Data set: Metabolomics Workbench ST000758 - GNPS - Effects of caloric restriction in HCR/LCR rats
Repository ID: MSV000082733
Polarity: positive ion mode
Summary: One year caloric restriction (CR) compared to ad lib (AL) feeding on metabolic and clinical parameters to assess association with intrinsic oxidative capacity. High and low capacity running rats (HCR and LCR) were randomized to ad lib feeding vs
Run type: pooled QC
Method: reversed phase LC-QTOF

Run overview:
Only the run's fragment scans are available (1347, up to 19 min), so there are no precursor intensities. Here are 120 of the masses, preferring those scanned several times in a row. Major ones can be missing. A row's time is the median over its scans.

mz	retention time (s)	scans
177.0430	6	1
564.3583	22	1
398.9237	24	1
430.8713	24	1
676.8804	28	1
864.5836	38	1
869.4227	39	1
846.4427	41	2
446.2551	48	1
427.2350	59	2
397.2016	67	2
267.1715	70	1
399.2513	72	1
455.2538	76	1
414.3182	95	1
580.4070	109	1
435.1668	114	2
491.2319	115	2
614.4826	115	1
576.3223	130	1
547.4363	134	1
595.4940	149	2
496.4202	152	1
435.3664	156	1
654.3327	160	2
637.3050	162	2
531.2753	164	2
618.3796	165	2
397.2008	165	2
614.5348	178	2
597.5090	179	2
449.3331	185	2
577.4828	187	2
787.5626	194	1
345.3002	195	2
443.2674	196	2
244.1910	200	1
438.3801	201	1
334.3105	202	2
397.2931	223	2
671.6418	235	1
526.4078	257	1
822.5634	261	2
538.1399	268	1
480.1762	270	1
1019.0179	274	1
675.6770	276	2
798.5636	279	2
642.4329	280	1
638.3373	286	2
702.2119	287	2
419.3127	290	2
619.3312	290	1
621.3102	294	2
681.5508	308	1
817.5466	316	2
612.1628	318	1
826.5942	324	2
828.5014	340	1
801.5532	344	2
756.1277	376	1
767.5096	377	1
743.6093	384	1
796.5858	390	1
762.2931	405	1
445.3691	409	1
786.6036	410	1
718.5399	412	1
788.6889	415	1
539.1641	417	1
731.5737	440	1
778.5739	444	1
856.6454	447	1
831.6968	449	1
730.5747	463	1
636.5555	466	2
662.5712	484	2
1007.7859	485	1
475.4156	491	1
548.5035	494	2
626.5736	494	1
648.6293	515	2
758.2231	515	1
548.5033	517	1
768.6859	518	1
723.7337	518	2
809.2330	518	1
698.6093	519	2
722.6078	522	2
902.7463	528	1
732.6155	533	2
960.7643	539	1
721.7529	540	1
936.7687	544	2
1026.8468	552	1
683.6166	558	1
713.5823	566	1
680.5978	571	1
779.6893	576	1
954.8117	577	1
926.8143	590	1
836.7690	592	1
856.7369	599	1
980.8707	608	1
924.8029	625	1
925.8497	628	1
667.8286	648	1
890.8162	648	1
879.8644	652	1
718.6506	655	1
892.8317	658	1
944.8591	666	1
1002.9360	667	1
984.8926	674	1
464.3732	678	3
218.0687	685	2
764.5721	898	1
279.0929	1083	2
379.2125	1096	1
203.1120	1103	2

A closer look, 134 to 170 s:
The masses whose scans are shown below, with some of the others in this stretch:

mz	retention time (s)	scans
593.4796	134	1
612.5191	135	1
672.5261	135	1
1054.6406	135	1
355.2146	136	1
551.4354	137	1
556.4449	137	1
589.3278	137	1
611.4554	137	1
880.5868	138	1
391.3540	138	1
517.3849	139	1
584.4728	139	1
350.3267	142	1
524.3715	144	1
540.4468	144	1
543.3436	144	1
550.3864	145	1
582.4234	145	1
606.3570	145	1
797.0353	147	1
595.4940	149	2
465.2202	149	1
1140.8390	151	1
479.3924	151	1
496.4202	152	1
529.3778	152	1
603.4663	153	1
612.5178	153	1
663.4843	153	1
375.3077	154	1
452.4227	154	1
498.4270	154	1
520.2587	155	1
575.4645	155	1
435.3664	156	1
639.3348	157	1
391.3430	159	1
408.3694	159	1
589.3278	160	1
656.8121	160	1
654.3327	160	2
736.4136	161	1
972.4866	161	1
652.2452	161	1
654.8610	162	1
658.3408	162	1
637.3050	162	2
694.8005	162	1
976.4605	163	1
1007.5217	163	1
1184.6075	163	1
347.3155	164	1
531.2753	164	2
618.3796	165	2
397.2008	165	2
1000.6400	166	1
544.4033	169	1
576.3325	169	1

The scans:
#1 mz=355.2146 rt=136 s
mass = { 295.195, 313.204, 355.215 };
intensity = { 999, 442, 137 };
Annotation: Precursor loses C2H2O to 313.204, C2H4O2 to 295.195.

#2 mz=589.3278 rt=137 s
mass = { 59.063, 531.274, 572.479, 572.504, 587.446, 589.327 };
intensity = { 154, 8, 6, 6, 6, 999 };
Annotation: Tentative composition C35H45N2O6+. This ion alone may not settle the call.

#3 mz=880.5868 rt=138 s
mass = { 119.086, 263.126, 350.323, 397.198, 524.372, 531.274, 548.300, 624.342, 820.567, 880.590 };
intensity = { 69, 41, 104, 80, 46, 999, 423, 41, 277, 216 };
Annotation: Precursor loses C2H4O2 to 820.567. Small ions: 119.086 C9H11+.

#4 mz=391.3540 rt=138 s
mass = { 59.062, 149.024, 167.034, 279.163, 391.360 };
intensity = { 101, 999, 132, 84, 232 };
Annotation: Tentative composition C21H47N2O4+. This ion alone may not settle the call.

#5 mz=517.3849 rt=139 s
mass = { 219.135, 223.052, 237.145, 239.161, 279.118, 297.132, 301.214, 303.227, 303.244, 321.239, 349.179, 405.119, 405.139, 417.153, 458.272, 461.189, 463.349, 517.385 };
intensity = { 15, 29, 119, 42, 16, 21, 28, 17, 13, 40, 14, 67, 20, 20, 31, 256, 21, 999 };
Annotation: Tentative composition C30H54NaO5+.

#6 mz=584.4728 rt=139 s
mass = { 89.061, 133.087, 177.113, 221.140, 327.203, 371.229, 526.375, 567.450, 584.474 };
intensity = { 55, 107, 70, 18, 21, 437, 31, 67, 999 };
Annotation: [M+NH4]+ of C30H62O9; a weak lead is CCCCCCCCCCCCCCOCCOCCOCCOCCOCCOCCOCCOCCO or something close to it. (p = 0.51).
Candidates for C30H62O9 [M+NH4]+, with the chance of each: CCCCCCCCCCCCCCOCCOCCOCCOCCOCCOCCOCCOCCO, p=39%; CCCCCCCCCCCCC(C)OCCOCCOCCOCCOCCOCCOCCOCCO (in silico), p=5%; other, p=56%
Peak formulas, by exact mass: 133.087 = C6H13O3+; 177.113 = C8H17O4+; 221.140 = C10H21O5+; 327.203 = C14H31O8+; 371.229 = C16H35O9+; 567.450 = C30H63O9+ loss of NH3; 584.474 = C30H66NO9+ (precursor)

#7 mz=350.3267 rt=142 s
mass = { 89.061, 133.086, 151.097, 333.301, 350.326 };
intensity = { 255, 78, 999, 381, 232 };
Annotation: [M+NH4]+ of C19H40O4; a weak lead is 2-[2-(2-tridecoxyethoxy)ethoxy]ethanol, CCCCCCCCCCCCCOCCOCCOCCO or something close to it. (p = 0.51).
Peak formulas, by exact mass: 151.097 = C6H15O4+ loss of C13H29N; 333.301 = C19H41O4+ loss of NH3; 350.326 = C19H44NO4+ (precursor)

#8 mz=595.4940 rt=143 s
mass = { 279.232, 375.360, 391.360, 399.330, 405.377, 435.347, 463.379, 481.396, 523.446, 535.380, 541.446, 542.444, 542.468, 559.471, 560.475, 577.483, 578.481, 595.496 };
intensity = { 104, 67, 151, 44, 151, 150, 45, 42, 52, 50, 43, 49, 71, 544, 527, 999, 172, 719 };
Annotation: C36H67O6+; most likely C36H66O6 as [M+H]+. No structure assigned. (p = 0.85).
Peak formulas, by exact mass: 279.232 = C18H31O2+; 391.360 = C26H47O2+; 435.347 = C27H47O4+ loss of C9H20O2; 463.379 = C29H51O4+ loss of C7H16O2; 541.446 = C32H61O6+ loss of C4H6; 559.471 = C36H63O4+ loss of 2 H2O; 577.483 = C36H65O5+ loss of H2O; 595.496 = C36H67O6+ (precursor)

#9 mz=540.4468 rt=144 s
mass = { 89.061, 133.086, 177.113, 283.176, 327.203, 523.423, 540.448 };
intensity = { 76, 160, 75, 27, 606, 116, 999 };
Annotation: C28H62NO8+; most likely C28H58O8 as [M+NH4]+. No structure assigned. (p = 0.87).
Candidates for C28H58O8 [M+NH4]+, with the chance of each: CCCCCCCCCCCCCCOCCOCCOCCOCCOCCOCCOCCO, p=26%; CCCCCCCCCCCCC(C)OCCOCCOCCOCCOCCOCCOCCO (in silico), p=6%; other, p=68%
Peak formulas, by exact mass: 283.176 = C12H27O7+; 327.203 = C14H31O8+; 523.423 = C28H59O8+ loss of NH3; 540.448 = C28H62NO8+ (precursor)

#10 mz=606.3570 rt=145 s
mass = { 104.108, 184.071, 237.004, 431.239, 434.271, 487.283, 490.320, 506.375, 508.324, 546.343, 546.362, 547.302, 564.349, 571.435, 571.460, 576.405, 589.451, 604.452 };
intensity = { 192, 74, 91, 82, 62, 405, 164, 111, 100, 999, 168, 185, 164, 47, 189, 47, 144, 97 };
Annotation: Precursor loses C2H2O to 564.349. Small ions: 104.108 C5H14NO+. Possible markers: 104.108 (choline).

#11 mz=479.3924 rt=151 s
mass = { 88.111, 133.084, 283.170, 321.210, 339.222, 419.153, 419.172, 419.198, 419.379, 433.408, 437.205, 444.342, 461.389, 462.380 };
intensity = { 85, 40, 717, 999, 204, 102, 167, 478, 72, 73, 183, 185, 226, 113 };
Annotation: Tentative composition C26H55O7+. This ion alone may not settle the call.

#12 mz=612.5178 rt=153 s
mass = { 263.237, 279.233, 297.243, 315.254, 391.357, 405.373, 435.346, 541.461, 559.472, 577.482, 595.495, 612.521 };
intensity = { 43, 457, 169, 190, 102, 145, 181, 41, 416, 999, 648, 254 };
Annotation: Comes out with scan 8, and the two masses fit one molecule, C36H66O6, as [M+H]+ there and [M+NH4]+ here. So this ion is probably C36H70NO6+.
Peak formulas, by exact mass: 263.237 = C18H31O+; 279.233 = C18H31O2+; 297.243 = C18H33O3+; 315.254 = C18H35O4+; 391.357 = C26H47O2+; 405.373 = C27H49O2+; 541.461 = C36H61O3+; 559.472 = C36H63O4+ loss of 2 H2O + NH3; 577.482 = C36H65O5+ loss of H2O + NH3; 595.495 = C36H67O6+ loss of NH3; 612.521 = C36H70NO6+ (precursor)

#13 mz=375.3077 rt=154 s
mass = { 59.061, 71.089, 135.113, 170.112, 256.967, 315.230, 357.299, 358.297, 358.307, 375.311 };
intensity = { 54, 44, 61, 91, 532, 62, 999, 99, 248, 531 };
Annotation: Precursor loses H2O to 357.299. Small ions: 135.113 C5H15N2O2+, 59.061 C2H7N2+.

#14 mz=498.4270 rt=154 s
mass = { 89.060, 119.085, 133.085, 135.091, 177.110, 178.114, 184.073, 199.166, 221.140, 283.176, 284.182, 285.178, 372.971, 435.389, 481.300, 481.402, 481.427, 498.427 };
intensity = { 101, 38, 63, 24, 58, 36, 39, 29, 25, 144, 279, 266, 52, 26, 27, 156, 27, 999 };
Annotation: Tentative composition C26H58NO7+. What was isolated is the M+2 isotope of that ion.

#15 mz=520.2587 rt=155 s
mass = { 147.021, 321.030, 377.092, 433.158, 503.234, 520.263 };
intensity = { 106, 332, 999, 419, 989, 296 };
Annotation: Precursor loses NH3 to 503.234. Tentative formulas, best first: C30H35FN3O4+, score 0.12.

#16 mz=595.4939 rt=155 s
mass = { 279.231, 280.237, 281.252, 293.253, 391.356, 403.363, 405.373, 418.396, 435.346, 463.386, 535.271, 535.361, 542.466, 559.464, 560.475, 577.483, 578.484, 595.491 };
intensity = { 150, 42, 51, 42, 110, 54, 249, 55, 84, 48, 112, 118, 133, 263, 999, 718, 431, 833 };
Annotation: The ion is C36H67O6+. A better scan would help confirm this.

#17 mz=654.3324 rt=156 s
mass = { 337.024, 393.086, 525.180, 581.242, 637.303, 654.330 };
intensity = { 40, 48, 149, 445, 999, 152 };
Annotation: [M+NH4]+ of C33H50O8P2; best candidate, uncertain: CC(C)(C)c1ccc(OP2(=O)OCC3(CO2)COP(=O)(Oc2ccc(C(C)(C)C)cc2C(C)(C)C)OC3)c(C(C)(C)C)c1. (p = 0.63).
Candidates for C33H50O8P2 [M+NH4]+, with the chance of each: CC(C)(C)c1ccc(OP2(=O)OCC3(CO2)COP(=O)(Oc2ccc(C(C)(C)C)cc2C(C)(C)C)OC3)c(C(C)(C)C)c1, p=63%; other, p=37%
Peak formulas, by exact mass: 337.024 = C11H15O8P2+; 393.086 = C15H23O8P2+; 525.180 = C25H35O8P2+ loss of C8H19N; 581.242 = C29H43O8P2+ loss of C4H11N; 637.303 = C33H51O8P2+ loss of NH3; 654.330 = C33H54NO8P2+ (precursor)

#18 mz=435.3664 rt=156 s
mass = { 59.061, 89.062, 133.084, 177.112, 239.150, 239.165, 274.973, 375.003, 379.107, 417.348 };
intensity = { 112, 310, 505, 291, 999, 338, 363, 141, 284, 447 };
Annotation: Tentative composition C24H51O6+. A better scan would help confirm this.

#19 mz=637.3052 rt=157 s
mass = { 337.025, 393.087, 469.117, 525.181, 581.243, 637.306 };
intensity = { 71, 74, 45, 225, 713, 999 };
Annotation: Appears at about the same time as scan 17, and the two masses fit one molecule, C33H50O8P2, as [M+NH4]+ there and [M+H]+ here. That would make the ion C33H51O8P2+.
Peak formulas, by exact mass: 393.087 = C15H23O8P2+; 469.117 = C21H27O8P2+ loss of C12H24; 525.181 = C25H35O8P2+ loss of C8H16; 581.243 = C29H43O8P2+ loss of C4H8; 637.306 = C33H51O8P2+ (precursor)

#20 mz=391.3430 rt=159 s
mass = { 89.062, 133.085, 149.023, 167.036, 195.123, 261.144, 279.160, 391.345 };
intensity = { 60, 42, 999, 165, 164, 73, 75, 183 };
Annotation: The ion is C22H47O5+. This ion alone may not settle the call.

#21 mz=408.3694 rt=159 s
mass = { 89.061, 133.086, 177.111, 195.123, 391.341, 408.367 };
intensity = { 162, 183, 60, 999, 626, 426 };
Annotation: [M+NH4]+ of C22H46O5; a weak lead is 2-[2-[2-(2-tetradecoxyethoxy)ethoxy]ethoxy]ethanol, CCCCCCCCCCCCCCOCCOCCOCCOCCO or something close to it. (p = 0.51). Class: Organooxygen compounds.
Peak formulas, by exact mass: 195.123 = C8H19O5+; 391.341 = C22H47O5+ loss of NH3; 408.367 = C22H50NO5+ (precursor)

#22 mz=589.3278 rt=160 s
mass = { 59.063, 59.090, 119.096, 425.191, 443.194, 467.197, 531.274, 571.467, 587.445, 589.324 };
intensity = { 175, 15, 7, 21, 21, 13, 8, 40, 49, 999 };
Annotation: Tentative composition C35H45N2O6+. This ion alone may not settle the call.

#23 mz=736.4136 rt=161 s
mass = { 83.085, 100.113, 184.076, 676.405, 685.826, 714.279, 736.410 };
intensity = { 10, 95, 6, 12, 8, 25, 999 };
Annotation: Small ions: 100.113 C6H14N+, 83.085 C6H11+. Tentative formulas, best first: C35H62NO15+, score 0.09.

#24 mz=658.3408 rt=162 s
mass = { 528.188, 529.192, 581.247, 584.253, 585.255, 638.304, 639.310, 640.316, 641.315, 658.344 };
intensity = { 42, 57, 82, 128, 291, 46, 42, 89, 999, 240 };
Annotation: Precursor loses NH3 to 641.315.

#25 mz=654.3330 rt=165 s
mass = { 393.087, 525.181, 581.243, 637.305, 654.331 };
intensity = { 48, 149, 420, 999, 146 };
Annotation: [M+NH4]+ of C33H50O8P2; best candidate, uncertain: CC(C)(C)c1ccc(OP2(=O)OCC3(CO2)COP(=O)(Oc2ccc(C(C)(C)C)cc2C(C)(C)C)OC3)c(C(C)(C)C)c1. (p = 0.63).
Candidates for C33H50O8P2 [M+NH4]+, with the chance of each: CC(C)(C)c1ccc(OP2(=O)OCC3(CO2)COP(=O)(Oc2ccc(C(C)(C)C)cc2C(C)(C)C)OC3)c(C(C)(C)C)c1, p=63%; other, p=37%
Peak formulas, by exact mass: 393.087 = C15H23O8P2+; 525.181 = C25H35O8P2+ loss of C8H19N; 581.243 = C29H43O8P2+ loss of C4H11N; 637.305 = C33H51O8P2+ loss of NH3; 654.331 = C33H54NO8P2+ (precursor)

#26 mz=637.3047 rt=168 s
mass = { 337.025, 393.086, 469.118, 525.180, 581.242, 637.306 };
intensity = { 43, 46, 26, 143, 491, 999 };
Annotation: Comes out with scan 17, and together they fit one molecule, C33H50O8P2, as [M+NH4]+ there and [M+H]+ here. So this ion is probably C33H51O8P2+.
Peak formulas, by exact mass: 393.086 = C15H23O8P2+; 469.118 = C21H27O8P2+ loss of C12H24; 525.180 = C25H35O8P2+ loss of C8H16; 581.242 = C29H43O8P2+ loss of C4H8; 637.306 = C33H51O8P2+ (precursor)

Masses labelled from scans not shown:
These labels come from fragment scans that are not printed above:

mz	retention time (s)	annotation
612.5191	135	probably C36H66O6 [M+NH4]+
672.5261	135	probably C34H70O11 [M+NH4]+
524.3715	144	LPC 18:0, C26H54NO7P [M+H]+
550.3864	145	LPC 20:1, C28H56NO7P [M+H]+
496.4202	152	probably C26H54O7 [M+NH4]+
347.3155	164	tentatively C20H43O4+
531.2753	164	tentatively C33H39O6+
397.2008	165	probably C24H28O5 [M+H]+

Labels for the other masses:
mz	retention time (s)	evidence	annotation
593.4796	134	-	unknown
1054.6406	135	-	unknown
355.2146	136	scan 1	unknown
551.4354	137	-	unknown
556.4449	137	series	likely an ethoxylated polymer, in a series with steps of C2H4O
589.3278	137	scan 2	tentatively C35H45N2O6+
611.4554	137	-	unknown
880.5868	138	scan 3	unknown
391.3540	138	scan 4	tentatively C21H47N2O4+
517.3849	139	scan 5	tentatively C30H54NaO5+
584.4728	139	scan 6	tentatively CCCCCCCCCCCCCCOCCOCCOCCOCCOCCOCCOCCOCCO or an isomer, C30H62O9 [M+NH4]+, usually a lab contaminant
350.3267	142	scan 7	tentatively 2-[2-(2-tridecoxyethoxy)ethoxy]ethanol or an isomer, C19H40O4 [M+NH4]+, usually a lab contaminant
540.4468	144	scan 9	probably C28H58O8 [M+NH4]+
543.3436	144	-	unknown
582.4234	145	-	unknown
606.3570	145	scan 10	unknown
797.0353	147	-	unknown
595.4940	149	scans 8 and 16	probably C36H66O6 [M+H]+
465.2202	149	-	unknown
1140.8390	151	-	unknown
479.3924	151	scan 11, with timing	probably [M+H]+ of the molecule that gives 496.4202 (C26H54O7)
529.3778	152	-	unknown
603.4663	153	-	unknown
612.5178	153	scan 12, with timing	probably [M+NH4]+ of the molecule that gives 595.4940 (C36H66O6)
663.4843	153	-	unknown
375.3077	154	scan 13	unknown
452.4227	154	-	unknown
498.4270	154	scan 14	perhaps an isotope peak of C26H58NO7+
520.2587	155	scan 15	unknown
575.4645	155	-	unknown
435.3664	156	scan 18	tentatively C24H51O6+
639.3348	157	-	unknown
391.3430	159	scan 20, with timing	probably [M+H]+ of the molecule that gives 408.3694 (C22H46O5), usually a lab contaminant
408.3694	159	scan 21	tentatively 2-[2-[2-(2-tetradecoxyethoxy)ethoxy]ethoxy]ethanol or an isomer, C22H46O5 [M+NH4]+, usually a lab contaminant
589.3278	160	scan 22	tentatively C35H45N2O6+
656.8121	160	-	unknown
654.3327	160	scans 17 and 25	tentatively CC(C)(C)c1ccc(OP2(=O)OCC3(CO2)COP(=O)(Oc2ccc(C(C)(C)C)cc2C(C)(C)C)OC3)c(C(C)(C)C)c1, C33H50O8P2 [M+NH4]+, usually a lab contaminant
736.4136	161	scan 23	unknown
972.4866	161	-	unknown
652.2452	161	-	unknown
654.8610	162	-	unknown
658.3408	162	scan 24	unknown
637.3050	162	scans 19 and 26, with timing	probably [M+H]+ of the molecule that gives 654.3327 (C33H50O8P2), usually a lab contaminant
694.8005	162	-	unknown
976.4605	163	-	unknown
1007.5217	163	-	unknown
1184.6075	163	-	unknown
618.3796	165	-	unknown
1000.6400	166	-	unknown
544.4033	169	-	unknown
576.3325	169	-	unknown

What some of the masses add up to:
- At 149 s, 2 masses probably come from one molecule, C36H66O6: 595.4940 [M+H]+ and 612.5178 [M+NH4]+.
- At 152 s, 2 masses probably come from one molecule, C26H54O7: 496.4202 [M+NH4]+ and 479.3924 [M+H]+.
- At 159 s, 2 masses probably come from one molecule, tentatively 2-[2-[2-(2-tetradecoxyethoxy)ethoxy]ethoxy]ethanol or an isomer (C22H46O5), usually a lab contaminant: 408.3694 [M+NH4]+ and 391.3430 [M+H]+.
- At 160 s, 2 masses probably come from one molecule, tentatively CC(C)(C)c1ccc(OP2(=O)OCC3(CO2)COP(=O)(Oc2ccc(C(C)(C)C)cc2C(C)(C)C)OC3)c(C(C)(C)C)c1 (C33H50O8P2), usually a lab contaminant: 654.3327 [M+NH4]+ and 637.3050 [M+H]+.